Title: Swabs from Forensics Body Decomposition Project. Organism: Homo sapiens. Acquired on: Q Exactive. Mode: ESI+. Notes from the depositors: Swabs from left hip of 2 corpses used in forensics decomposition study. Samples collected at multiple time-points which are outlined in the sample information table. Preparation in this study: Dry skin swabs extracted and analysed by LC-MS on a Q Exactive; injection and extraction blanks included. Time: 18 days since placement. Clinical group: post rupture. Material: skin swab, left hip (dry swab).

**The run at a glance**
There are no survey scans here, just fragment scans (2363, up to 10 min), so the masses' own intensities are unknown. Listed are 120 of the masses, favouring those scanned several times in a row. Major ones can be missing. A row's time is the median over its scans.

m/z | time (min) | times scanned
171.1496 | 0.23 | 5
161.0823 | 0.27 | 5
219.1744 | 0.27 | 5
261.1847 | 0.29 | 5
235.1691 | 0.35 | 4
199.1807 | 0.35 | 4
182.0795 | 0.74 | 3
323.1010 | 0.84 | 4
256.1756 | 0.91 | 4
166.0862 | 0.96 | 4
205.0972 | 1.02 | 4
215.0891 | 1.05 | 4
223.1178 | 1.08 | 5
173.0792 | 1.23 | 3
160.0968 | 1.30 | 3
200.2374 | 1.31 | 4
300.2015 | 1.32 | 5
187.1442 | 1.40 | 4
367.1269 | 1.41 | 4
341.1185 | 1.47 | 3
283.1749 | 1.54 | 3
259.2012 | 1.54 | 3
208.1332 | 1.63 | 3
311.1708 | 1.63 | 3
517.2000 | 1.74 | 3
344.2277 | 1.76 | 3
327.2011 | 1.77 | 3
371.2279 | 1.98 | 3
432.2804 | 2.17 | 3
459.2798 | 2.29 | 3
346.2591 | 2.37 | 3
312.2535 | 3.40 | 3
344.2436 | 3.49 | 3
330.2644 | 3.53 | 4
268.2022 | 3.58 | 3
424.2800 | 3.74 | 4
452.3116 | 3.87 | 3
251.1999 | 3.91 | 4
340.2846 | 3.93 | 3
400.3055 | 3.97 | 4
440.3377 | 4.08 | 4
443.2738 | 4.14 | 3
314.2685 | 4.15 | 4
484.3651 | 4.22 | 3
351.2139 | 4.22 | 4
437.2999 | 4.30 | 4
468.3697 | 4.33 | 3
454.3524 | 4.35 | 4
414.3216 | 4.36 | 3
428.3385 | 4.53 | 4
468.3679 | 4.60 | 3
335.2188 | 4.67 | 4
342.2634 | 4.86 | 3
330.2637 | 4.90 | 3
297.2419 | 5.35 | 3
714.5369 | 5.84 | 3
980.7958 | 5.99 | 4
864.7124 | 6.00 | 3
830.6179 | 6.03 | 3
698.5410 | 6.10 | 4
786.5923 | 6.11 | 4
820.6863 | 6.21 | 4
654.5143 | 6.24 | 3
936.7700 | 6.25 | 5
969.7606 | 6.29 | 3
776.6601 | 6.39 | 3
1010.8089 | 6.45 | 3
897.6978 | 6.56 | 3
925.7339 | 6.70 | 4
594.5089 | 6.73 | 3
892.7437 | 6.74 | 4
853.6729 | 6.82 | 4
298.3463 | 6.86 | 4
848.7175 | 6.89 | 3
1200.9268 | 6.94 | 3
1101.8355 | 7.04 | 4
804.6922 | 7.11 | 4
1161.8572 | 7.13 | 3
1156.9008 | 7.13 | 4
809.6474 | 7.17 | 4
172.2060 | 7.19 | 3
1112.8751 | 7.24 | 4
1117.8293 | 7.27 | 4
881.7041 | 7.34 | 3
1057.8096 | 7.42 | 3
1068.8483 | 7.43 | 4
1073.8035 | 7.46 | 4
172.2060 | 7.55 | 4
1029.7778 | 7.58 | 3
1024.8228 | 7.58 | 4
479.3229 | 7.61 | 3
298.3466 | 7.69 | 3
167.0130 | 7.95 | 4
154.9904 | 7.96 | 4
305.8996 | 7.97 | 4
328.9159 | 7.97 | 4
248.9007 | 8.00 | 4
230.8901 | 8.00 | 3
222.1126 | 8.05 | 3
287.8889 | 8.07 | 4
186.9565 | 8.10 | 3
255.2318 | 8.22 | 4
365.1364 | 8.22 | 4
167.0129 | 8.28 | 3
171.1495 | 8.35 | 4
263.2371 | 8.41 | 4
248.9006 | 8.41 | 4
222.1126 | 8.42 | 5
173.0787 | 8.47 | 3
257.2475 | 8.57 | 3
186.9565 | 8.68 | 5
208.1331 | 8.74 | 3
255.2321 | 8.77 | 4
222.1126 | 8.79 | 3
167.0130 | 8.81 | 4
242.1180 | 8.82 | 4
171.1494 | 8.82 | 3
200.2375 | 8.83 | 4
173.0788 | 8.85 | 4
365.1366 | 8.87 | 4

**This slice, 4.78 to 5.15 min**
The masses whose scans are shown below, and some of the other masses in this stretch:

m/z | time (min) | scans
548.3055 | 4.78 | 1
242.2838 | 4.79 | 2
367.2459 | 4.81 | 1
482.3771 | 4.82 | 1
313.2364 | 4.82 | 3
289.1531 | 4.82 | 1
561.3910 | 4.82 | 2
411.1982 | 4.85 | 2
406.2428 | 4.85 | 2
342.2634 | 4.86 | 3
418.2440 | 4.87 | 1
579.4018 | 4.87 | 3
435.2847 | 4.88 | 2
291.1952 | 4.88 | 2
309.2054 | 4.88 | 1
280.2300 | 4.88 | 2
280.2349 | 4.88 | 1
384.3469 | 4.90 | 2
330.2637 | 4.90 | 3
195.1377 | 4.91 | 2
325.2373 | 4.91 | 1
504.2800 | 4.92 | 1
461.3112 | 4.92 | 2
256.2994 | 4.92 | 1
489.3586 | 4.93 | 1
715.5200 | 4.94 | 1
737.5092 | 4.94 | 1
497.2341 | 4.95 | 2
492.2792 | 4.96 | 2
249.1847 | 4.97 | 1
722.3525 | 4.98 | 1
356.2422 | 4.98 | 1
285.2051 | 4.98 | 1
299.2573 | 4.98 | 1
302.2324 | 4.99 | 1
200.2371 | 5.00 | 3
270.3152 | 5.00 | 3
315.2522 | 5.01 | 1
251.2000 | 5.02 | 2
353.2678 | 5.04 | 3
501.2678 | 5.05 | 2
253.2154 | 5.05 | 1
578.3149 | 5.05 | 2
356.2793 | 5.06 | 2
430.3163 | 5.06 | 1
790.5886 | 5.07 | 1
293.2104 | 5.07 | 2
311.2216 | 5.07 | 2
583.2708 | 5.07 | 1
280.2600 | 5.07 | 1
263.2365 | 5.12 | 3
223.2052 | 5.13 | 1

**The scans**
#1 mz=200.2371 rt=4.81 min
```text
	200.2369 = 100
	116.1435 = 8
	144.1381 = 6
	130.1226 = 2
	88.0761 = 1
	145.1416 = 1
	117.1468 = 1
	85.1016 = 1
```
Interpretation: Composition C13H30N+; not identified further.

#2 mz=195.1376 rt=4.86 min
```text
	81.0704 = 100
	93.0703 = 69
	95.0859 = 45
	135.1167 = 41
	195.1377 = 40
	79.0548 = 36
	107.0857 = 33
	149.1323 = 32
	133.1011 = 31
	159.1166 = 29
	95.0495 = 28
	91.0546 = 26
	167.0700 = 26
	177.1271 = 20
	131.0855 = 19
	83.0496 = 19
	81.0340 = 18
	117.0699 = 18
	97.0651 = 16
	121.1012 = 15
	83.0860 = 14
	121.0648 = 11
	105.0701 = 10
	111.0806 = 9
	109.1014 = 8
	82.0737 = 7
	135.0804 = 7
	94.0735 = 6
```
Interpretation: Composition C12H19O2+; not identified further.
Annotated peaks:
79.0548 C6H7+
81.0340 C5H5O+
81.0704 C6H9+
83.0496 C5H7O+
83.0860 C6H11+
91.0546 C7H7+
93.0703 C7H9+
95.0495 C6H7O+
95.0859 C7H11+
97.0651 C6H9O+
105.0701 C8H9+
107.0857 C8H11+
109.1014 C8H13+
111.0806 C7H11O+
117.0699 C9H9+
121.0648 C8H9O+
121.1012 C9H13+
131.0855 C10H11+
135.0804 C9H11O+
135.1167 C10H15+
149.1323 C11H17+
159.1166 C12H15+
177.1271 C12H17O+
195.1377 C12H19O2+ precursor

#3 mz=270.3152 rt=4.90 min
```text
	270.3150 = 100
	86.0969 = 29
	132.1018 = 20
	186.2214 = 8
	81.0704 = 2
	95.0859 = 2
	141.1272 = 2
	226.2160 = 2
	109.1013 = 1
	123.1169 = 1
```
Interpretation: Composition C18H40N+; not identified further.
Annotated peaks:
86.0969 C5H12N+
186.2214 C12H28N+
270.3150 C18H40N+ precursor

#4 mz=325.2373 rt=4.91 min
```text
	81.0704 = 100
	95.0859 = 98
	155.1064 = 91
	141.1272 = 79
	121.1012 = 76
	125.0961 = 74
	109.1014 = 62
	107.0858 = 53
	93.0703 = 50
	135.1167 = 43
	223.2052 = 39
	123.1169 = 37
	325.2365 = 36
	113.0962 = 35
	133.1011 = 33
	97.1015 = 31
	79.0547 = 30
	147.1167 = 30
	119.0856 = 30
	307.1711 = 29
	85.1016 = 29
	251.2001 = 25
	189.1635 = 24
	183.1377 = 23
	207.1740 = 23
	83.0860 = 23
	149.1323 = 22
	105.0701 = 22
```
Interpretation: Tentative composition C19H33O4+.
Annotated peaks:
79.0547 C6H7+
81.0704 C6H9+
83.0860 C6H11+
85.1016 C6H13+
93.0703 C7H9+
95.0859 C7H11+
97.1015 C7H13+
105.0701 C8H9+
107.0858 C8H11+
109.1014 C8H13+
113.0962 C7H13O+
119.0856 C9H11+
121.1012 C9H13+
123.1169 C9H15+
125.0961 C8H13O+
135.1167 C10H15+
141.1272 C9H17O+
147.1167 C11H15+
149.1323 C11H17+
155.1064 C9H15O2+
183.1377 C11H19O2+
189.1635 C14H21+
207.1740 C14H23O+
223.2052 C15H27O+
251.2001 C16H27O2+
325.2365 C19H33O4+ precursor

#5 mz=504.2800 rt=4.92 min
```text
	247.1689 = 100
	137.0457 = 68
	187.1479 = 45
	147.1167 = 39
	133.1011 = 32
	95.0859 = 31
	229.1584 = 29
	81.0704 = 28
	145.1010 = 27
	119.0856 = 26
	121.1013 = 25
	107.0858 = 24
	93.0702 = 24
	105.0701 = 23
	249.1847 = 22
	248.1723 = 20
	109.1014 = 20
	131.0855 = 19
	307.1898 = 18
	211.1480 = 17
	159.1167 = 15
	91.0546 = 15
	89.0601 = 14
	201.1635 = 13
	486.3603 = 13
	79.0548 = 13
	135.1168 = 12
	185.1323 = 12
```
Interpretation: Ion C24H42NO10+, likely [M+NH4]+ of C24H38O10; structure open.
Annotated peaks:
79.0548 C6H7+
81.0704 C6H9+
89.0601 C4H9O2+
91.0546 C7H7+
93.0702 C7H9+
95.0859 C7H11+
105.0701 C8H9+
107.0858 C8H11+
109.1014 C8H13+
119.0856 C9H11+
121.1013 C9H13+
131.0855 C10H11+
135.1168 C10H15+
145.1010 C11H13+
147.1167 C11H15+
159.1167 C12H15+
185.1323 C14H17+
187.1479 C14H19+
201.1635 C15H21+
211.1480 C16H19+
229.1584 C16H21O+
247.1689 C16H23O2+
249.1847 C16H25O2+
307.1898 C18H27O4+

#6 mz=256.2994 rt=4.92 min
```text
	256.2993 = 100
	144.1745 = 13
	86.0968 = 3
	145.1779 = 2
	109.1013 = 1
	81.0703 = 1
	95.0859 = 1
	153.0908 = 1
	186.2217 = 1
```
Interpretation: Composition C17H38N+; not identified further. Likely class: Organonitrogen compounds.
Annotated peaks:
86.0968 C5H12N+
144.1745 C9H22N+
186.2217 C12H28N+
256.2993 C17H38N+ precursor

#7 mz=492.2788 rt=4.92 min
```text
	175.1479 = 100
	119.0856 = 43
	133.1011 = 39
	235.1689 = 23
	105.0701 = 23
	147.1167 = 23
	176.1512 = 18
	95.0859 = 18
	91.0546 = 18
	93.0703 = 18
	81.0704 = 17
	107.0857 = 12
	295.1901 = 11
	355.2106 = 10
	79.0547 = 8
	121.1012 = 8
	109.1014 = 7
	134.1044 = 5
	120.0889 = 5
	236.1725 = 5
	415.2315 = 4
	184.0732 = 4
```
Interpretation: Ion C23H42NO10+, likely [M+NH4]+ of C23H38O10; structure open. Likely class: Carboxylic acids and derivatives.
Annotated peaks:
79.0547 C6H7+
81.0704 C6H9+
91.0546 C7H7+
93.0703 C7H9+
95.0859 C7H11+
105.0701 C8H9+
107.0857 C8H11+
109.1014 C8H13+
119.0856 C9H11+
121.1012 C9H13+
147.1167 C11H15+
175.1479 C13H19+
235.1689 C15H23O2+
295.1901 C17H27O4+
355.2106 C19H31O6+
415.2315 C21H35O8+

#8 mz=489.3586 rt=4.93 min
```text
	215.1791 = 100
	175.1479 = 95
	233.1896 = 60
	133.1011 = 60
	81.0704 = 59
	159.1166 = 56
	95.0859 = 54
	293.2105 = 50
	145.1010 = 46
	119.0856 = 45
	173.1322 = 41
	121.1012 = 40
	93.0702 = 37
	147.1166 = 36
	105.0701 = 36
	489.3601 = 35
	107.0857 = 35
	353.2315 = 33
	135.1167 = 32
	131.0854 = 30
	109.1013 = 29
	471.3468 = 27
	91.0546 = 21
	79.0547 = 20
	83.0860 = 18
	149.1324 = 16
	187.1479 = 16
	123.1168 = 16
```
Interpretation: Composition C30H49O5+; not identified further.
Annotated peaks:
79.0547 C6H7+
81.0704 C6H9+
83.0860 C6H11+
91.0546 C7H7+
93.0702 C7H9+
95.0859 C7H11+
105.0701 C8H9+
107.0857 C8H11+
109.1013 C8H13+
119.0856 C9H11+
121.1012 C9H13+
123.1168 C9H15+
131.0854 C10H11+
135.1167 C10H15+
145.1010 C11H13+
147.1166 C11H15+
149.1324 C11H17+
159.1166 C12H15+
173.1322 C13H17+
175.1479 C13H19+
187.1479 C14H19+
215.1791 C16H23+
233.1896 C16H25O+
293.2105 C18H29O3+
353.2315 C20H33O5+
471.3468 C30H47O4+
489.3601 C30H49O5+ precursor

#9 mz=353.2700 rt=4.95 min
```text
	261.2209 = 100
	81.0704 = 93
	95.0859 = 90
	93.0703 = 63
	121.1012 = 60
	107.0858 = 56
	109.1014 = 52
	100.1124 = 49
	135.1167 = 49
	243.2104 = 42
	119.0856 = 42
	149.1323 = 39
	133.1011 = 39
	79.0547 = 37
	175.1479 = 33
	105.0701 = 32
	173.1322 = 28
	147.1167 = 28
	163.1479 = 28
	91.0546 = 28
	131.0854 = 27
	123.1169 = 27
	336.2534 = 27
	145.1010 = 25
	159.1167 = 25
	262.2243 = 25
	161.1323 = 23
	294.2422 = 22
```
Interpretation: [M+H]+ of MG 18:3, C21H36O4.
Annotated peaks:
79.0547 C6H7+
81.0704 C6H9+
91.0546 C7H7+
93.0703 C7H9+
95.0859 C7H11+
105.0701 C8H9+
107.0858 C8H11+
109.1014 C8H13+
119.0856 C9H11+
121.1012 C9H13+
123.1169 C9H15+
131.0854 C10H11+
135.1167 C10H15+
145.1010 C11H13+
147.1167 C11H15+
149.1323 C11H17+
159.1167 C12H15+
161.1323 C12H17+
163.1479 C12H19+
173.1322 C13H17+
175.1479 C13H19+
243.2104 C18H27+
261.2209 C18H29O+

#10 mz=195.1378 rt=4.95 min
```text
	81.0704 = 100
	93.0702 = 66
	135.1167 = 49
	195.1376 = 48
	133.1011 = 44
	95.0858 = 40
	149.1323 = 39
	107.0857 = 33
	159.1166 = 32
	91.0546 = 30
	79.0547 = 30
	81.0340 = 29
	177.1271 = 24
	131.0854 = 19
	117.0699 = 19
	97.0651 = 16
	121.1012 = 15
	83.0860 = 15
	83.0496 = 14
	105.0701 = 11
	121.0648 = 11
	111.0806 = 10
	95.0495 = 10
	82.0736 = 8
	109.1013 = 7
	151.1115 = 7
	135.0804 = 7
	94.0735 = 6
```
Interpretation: Composition C12H19O2+; not identified further.
Annotated peaks:
79.0547 C6H7+
81.0340 C5H5O+
81.0704 C6H9+
83.0496 C5H7O+
83.0860 C6H11+
91.0546 C7H7+
93.0702 C7H9+
95.0495 C6H7O+
95.0858 C7H11+
97.0651 C6H9O+
105.0701 C8H9+
107.0857 C8H11+
109.1013 C8H13+
111.0806 C7H11O+
117.0699 C9H9+
121.0648 C8H9O+
121.1012 C9H13+
131.0854 C10H11+
135.0804 C9H11O+
135.1167 C10H15+
149.1323 C11H17+
151.1115 C10H15O+
159.1166 C12H15+
177.1271 C12H17O+
195.1376 C12H19O2+ precursor

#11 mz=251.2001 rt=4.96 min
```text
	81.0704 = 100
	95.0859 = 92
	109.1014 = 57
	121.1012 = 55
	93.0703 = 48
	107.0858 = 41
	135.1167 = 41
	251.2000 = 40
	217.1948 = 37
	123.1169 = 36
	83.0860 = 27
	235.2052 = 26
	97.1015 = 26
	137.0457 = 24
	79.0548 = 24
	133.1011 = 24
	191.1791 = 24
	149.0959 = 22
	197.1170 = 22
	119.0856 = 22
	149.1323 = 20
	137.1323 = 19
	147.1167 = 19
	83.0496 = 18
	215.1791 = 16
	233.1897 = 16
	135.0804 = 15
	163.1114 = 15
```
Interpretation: Composition C16H27O2+; not identified further. Possibly formed in the source.
Annotated peaks:
79.0548 C6H7+
81.0704 C6H9+
83.0496 C5H7O+
83.0860 C6H11+
93.0703 C7H9+
95.0859 C7H11+
97.1015 C7H13+
107.0858 C8H11+
109.1014 C8H13+
119.0856 C9H11+
121.1012 C9H13+
123.1169 C9H15+
135.0804 C9H11O+
135.1167 C10H15+
137.1323 C10H17+
147.1167 C11H15+
149.0959 C10H13O+
149.1323 C11H17+
163.1114 C11H15O+
191.1791 C14H23+
215.1791 C16H23+
233.1897 C16H25O+
251.2000 C16H27O2+ precursor

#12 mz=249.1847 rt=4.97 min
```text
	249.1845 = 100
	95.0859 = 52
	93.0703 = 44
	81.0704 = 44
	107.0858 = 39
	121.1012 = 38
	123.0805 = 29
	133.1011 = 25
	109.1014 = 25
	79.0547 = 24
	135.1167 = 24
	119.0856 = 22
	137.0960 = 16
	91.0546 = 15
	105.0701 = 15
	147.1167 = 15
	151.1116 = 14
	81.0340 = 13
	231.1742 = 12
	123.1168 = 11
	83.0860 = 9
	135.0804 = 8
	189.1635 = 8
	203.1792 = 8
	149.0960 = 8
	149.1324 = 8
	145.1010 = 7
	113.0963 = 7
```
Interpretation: Composition C16H25O2+; not identified further.
Annotated peaks:
79.0547 C6H7+
81.0340 C5H5O+
81.0704 C6H9+
83.0860 C6H11+
91.0546 C7H7+
93.0703 C7H9+
95.0859 C7H11+
105.0701 C8H9+
107.0858 C8H11+
109.1014 C8H13+
113.0963 C7H13O+
119.0856 C9H11+
121.1012 C9H13+
123.0805 C8H11O+
123.1168 C9H15+
135.0804 C9H11O+
135.1167 C10H15+
137.0960 C9H13O+
145.1010 C11H13+
147.1167 C11H15+
149.0960 C10H13O+
149.1324 C11H17+
151.1116 C10H15O+
189.1635 C14H21+
203.1792 C15H23+
231.1742 C16H23O+
249.1845 C16H25O2+ precursor

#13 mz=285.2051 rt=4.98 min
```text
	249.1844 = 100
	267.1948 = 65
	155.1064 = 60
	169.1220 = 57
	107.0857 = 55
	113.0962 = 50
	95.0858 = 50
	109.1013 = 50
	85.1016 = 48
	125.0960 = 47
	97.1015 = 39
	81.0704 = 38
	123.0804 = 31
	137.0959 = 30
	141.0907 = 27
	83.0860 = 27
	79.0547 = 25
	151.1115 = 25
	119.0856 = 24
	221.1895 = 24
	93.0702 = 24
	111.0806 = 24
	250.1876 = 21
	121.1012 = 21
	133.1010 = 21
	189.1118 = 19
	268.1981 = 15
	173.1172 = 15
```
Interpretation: Composition C16H29O4+; not identified further.
Annotated peaks:
79.0547 C6H7+
81.0704 C6H9+
83.0860 C6H11+
85.1016 C6H13+
93.0702 C7H9+
95.0858 C7H11+
97.1015 C7H13+
107.0857 C8H11+
109.1013 C8H13+
111.0806 C7H11O+
113.0962 C7H13O+
119.0856 C9H11+
121.1012 C9H13+
123.0804 C8H11O+
125.0960 C8H13O+
137.0959 C9H13O+
141.0907 C8H13O2+
151.1115 C10H15O+
155.1064 C9H15O2+
169.1220 C10H17O2+
173.1172 C9H17O3+
189.1118 C9H17O4+
221.1895 C15H25O+
249.1844 C16H25O2+
267.1948 C16H27O3+

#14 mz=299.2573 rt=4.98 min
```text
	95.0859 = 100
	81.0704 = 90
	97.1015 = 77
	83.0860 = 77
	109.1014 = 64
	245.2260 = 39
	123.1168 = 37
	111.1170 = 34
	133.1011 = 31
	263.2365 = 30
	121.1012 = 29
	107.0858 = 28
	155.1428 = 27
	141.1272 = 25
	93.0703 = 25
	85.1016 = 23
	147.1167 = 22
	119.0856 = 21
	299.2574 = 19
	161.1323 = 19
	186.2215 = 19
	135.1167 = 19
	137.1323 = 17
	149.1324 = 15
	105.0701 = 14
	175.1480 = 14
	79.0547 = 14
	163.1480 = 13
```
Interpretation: Composition C18H35O3+; not identified further.
Annotated peaks:
79.0547 C6H7+
81.0704 C6H9+
83.0860 C6H11+
85.1016 C6H13+
93.0703 C7H9+
95.0859 C7H11+
97.1015 C7H13+
105.0701 C8H9+
107.0858 C8H11+
109.1014 C8H13+
111.1170 C8H15+
119.0856 C9H11+
121.1012 C9H13+
123.1168 C9H15+
135.1167 C10H15+
137.1323 C10H17+
141.1272 C9H17O+
147.1167 C11H15+
149.1324 C11H17+
155.1428 C10H19O+
161.1323 C12H17+
163.1480 C12H19+
245.2260 C18H29+
263.2365 C18H31O+
299.2574 C18H35O3+ precursor

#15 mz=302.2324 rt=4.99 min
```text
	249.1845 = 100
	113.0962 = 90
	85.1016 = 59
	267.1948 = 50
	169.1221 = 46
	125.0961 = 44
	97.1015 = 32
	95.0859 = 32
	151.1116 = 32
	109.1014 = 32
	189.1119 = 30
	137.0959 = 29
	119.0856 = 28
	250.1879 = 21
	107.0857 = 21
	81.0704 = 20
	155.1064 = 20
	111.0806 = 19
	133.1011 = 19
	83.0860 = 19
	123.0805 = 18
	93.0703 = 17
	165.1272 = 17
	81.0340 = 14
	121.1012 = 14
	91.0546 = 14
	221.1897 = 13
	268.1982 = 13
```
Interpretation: Ion C16H32NO4+, likely [M+NH4]+ of C16H28O4; structure open.
Annotated peaks:
81.0340 C5H5O+
81.0704 C6H9+
83.0860 C6H11+
85.1016 C6H13+
91.0546 C7H7+
93.0703 C7H9+
95.0859 C7H11+
97.1015 C7H13+
107.0857 C8H11+
109.1014 C8H13+
111.0806 C7H11O+
113.0962 C7H13O+
119.0856 C9H11+
121.1012 C9H13+
123.0805 C8H11O+
125.0961 C8H13O+
137.0959 C9H13O+
151.1116 C10H15O+
155.1064 C9H15O2+
165.1272 C11H17O+
169.1221 C10H17O2+
189.1119 C9H17O4+
221.1897 C15H25O+
249.1845 C16H25O2+
267.1948 C16H27O3+

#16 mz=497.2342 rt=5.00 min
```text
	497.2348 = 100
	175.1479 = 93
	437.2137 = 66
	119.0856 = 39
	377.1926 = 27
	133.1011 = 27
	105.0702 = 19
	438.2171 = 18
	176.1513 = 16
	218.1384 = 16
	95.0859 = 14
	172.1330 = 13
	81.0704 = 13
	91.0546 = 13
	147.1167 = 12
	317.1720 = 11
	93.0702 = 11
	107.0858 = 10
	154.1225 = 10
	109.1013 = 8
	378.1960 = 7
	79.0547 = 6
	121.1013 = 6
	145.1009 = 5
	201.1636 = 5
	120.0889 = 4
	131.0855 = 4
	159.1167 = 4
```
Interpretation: Appears at about the same time as scan 7, and the two masses fit one molecule, C23H38O10, as [M+NH4]+ there and [M+Na]+ here. So this ion is probably C23H38NaO10+.
Annotated peaks:
79.0547 C6H7+
81.0704 C6H9+
91.0546 C7H7+
93.0702 C7H9+
95.0859 C7H11+
105.0702 C8H9+
107.0858 C8H11+
109.1013 C8H13+
119.0856 C9H11+
121.1013 C9H13+
131.0855 C10H11+
145.1009 C11H13+
147.1167 C11H15+
159.1167 C12H15+
175.1479 C13H19+
201.1636 C15H21+
317.1720 C17H26NaO4+
377.1926 C19H30NaO6+
437.2137 C21H34NaO8+
497.2348 C23H38NaO10+ precursor

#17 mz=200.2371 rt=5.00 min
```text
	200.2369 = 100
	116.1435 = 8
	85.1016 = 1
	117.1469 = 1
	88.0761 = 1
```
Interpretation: Composition C13H30N+; not identified further. Likely class: Organonitrogen compounds.
Annotated peaks:
85.1016 C6H13+
116.1435 C7H18N+
200.2369 C13H30N+ precursor

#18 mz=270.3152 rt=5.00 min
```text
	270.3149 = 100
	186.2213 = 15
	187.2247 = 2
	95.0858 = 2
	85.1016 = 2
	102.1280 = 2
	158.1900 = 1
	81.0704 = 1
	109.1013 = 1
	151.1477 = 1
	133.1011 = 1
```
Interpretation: Composition C18H40N+; not identified further. Likely class: Organonitrogen compounds.
Annotated peaks:
85.1016 C6H13+
102.1280 C6H16N+
158.1900 C10H24N+
186.2213 C12H28N+
270.3149 C18H40N+ precursor

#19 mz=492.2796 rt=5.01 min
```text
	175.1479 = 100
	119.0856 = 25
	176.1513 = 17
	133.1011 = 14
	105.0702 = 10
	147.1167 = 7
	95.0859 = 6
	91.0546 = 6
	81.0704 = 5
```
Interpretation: Ion C23H42NO10+, likely [M+NH4]+ of C23H38O10; structure open. Likely class: Carboxylic acids and derivatives.
Annotated peaks:
81.0704 C6H9+
91.0546 C7H7+
95.0859 C7H11+
105.0702 C8H9+
119.0856 C9H11+
147.1167 C11H15+
175.1479 C13H19+

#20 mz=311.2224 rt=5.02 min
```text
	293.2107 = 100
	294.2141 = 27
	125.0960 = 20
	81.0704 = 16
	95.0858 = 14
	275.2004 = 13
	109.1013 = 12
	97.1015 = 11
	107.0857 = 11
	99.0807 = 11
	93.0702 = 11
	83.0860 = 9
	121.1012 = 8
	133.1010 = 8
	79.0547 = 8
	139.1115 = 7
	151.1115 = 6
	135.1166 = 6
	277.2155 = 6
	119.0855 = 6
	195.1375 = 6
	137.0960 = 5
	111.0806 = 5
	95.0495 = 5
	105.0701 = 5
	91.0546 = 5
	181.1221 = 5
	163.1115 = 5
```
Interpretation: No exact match. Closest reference: FA 18:2;O ([M+H]+ 297.2424), shifted by +13.9793 (+O -H2). Formula C18H30O4, [M+H]+. Treat the relationship as a lead only.
Annotated peaks:
79.0547 C6H7+
81.0704 C6H9+
83.0860 C6H11+
93.0702 C7H9+
95.0495 C6H7O+
95.0858 C7H11+
97.1015 C7H13+
99.0807 C6H11O+
105.0701 C8H9+
107.0857 C8H11+
109.1013 C8H13+
111.0806 C7H11O+
119.0855 C9H11+
121.1012 C9H13+
135.1166 C10H15+
137.0960 C9H13O+
139.1115 C9H15O+
151.1115 C10H15O+
163.1115 C11H15O+
181.1221 C11H17O2+
195.1375 C12H19O2+
275.2004 C18H27O2+
293.2107 C18H29O3+

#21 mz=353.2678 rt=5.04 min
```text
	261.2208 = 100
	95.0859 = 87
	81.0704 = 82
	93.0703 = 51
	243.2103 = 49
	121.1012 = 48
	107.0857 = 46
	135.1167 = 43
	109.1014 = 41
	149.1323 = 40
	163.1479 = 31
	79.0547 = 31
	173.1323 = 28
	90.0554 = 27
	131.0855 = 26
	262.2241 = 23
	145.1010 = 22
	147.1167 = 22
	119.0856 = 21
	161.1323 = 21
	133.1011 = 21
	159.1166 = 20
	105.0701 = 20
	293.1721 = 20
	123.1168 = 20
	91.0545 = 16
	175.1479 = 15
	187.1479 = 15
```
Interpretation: [M+H]+ of MG 18:3, C21H36O4.
Annotated peaks:
79.0547 C6H7+
81.0704 C6H9+
91.0545 C7H7+
93.0703 C7H9+
95.0859 C7H11+
105.0701 C8H9+
107.0857 C8H11+
109.1014 C8H13+
119.0856 C9H11+
121.1012 C9H13+
123.1168 C9H15+
131.0855 C10H11+
135.1167 C10H15+
145.1010 C11H13+
147.1167 C11H15+
149.1323 C11H17+
159.1166 C12H15+
161.1323 C12H17+
163.1479 C12H19+
173.1323 C13H17+
175.1479 C13H19+
187.1479 C14H19+
243.2103 C18H27+
261.2208 C18H29O+

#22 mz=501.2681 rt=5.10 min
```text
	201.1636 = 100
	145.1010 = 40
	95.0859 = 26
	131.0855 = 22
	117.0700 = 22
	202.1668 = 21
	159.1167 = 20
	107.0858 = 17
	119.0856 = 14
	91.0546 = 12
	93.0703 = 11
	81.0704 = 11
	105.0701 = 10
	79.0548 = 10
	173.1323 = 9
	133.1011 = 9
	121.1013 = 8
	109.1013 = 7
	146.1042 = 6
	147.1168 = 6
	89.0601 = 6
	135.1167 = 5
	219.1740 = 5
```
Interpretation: Tentative composition C25H41O10+.
Annotated peaks:
79.0548 C6H7+
81.0704 C6H9+
89.0601 C4H9O2+
91.0546 C7H7+
93.0703 C7H9+
95.0859 C7H11+
105.0701 C8H9+
107.0858 C8H11+
109.1013 C8H13+
117.0700 C9H9+
119.0856 C9H11+
121.1013 C9H13+
131.0855 C10H11+
135.1167 C10H15+
145.1010 C11H13+
147.1168 C11H15+
159.1167 C12H15+
173.1323 C13H17+
201.1636 C15H21+
219.1740 C15H23O+

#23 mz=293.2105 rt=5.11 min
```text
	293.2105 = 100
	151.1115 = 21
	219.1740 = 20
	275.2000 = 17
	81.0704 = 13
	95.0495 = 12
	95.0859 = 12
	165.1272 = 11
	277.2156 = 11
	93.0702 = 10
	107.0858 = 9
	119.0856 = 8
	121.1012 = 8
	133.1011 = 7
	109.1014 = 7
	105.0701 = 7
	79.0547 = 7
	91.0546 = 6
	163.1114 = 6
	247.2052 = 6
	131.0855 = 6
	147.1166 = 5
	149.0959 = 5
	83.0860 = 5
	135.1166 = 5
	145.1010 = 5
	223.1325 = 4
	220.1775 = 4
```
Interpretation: Comes out with scan 20, and together they fit one molecule, C18H30O4, as [M+H]+ there and [M+H-H2O]+ here. The ion is then C18H29O3+.
Annotated peaks:
79.0547 C6H7+
81.0704 C6H9+
83.0860 C6H11+
91.0546 C7H7+
93.0702 C7H9+
95.0495 C6H7O+
95.0859 C7H11+
105.0701 C8H9+
107.0858 C8H11+
109.1014 C8H13+
119.0856 C9H11+
121.1012 C9H13+
131.0855 C10H11+
135.1166 C10H15+
145.1010 C11H13+
147.1166 C11H15+
149.0959 C10H13O+
151.1115 C10H15O+
163.1114 C11H15O+
165.1272 C11H17O+
219.1740 C15H23O+
223.1325 C13H19O3+
247.2052 C17H27O+
275.2000 C18H27O2+
293.2105 C18H29O3+ precursor

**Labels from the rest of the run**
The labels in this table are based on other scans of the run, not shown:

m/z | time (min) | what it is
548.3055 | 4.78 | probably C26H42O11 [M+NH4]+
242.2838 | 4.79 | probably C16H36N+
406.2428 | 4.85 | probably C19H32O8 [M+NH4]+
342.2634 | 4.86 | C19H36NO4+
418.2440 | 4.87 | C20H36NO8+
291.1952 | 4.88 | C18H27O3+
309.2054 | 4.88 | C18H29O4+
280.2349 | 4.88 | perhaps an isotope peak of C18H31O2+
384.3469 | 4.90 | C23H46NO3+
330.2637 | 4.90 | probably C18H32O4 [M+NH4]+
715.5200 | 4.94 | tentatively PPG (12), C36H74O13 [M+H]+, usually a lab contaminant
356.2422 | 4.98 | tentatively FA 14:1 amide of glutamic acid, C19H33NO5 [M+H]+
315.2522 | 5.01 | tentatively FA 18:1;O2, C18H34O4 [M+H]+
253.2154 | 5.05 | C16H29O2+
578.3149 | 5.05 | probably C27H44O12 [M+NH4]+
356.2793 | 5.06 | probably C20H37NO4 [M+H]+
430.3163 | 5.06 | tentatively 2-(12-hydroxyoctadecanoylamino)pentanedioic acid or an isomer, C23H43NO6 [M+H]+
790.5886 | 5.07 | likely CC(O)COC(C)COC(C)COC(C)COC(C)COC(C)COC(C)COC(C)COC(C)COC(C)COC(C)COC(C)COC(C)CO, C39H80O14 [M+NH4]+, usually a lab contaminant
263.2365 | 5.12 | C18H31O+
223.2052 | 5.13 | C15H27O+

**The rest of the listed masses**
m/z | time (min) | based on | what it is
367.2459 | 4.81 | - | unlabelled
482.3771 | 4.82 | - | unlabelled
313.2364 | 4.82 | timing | probably [M+H]+ of the molecule that gives 330.2637 (C18H32O4)
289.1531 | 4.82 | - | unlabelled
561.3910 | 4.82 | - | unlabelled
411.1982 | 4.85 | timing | probably [M+Na]+ of the molecule that gives 406.2428 (C19H32O8)
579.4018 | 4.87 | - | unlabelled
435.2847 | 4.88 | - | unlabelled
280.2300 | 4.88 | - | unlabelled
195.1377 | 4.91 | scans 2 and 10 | C12H19O2+
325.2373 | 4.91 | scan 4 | tentatively C19H33O4+
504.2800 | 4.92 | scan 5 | probably C24H38O10 [M+NH4]+
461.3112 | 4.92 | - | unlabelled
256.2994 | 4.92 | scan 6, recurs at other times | C17H38N+ (perhaps background, or a peak's tail)
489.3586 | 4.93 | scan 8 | C30H49O5+
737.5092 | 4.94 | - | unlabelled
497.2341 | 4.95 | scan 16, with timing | probably [M+Na]+ of the molecule that gives 492.2792 (C23H38O10)
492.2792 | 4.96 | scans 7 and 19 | probably C23H38O10 [M+NH4]+
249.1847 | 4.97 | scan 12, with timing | probably [M+H-2H2O]+ of the molecule that gives 302.2324 (C16H28O4)
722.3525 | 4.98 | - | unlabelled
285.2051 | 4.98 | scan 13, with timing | probably [M+H]+ of the molecule that gives 302.2324 (C16H28O4)
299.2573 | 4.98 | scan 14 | C18H35O3+
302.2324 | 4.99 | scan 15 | probably C16H28O4 [M+NH4]+
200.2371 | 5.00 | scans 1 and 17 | probably C13H30N+
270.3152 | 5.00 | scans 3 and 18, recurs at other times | C18H40N+ (perhaps background, or a peak's tail)
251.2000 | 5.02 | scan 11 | C16H27O2+
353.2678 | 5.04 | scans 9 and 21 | MG 18:3, C21H36O4 [M+H]+
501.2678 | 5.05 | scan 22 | tentatively C25H41O10+
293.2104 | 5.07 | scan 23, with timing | probably [M+H-H2O]+ of the molecule that gives 311.2216 (C18H30O4)
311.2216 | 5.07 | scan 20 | probably C18H30O4 [M+H]+
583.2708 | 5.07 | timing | probably [M+Na]+ of the molecule that gives 578.3149 (C27H44O12)
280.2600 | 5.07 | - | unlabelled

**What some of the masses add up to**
- At 4.85 min, 2 masses probably come from one molecule, C19H32O8: 406.2428 [M+NH4]+ and 411.1982 [M+Na]+.
- At 4.90 min, 2 masses probably come from one molecule, C18H32O4: 330.2637 [M+NH4]+ and 313.2364 [M+H]+.
- At 4.96 min, 2 masses probably come from one molecule, C23H38O10: 492.2792 [M+NH4]+ and 497.2341 [M+Na]+.
- At 4.99 min, 3 masses probably come from one molecule, C16H28O4: 302.2324 [M+NH4]+, 285.2051 [M+H]+ and 249.1847 [M+H-2H2O]+.
- At 5.05 min, 2 masses probably come from one molecule, C27H44O12: 578.3149 [M+NH4]+ and 583.2708 [M+Na]+.
- At 5.07 min, 2 masses probably come from one molecule, C18H30O4: 311.2216 [M+H]+ and 293.2104 [M+H-H2O]+.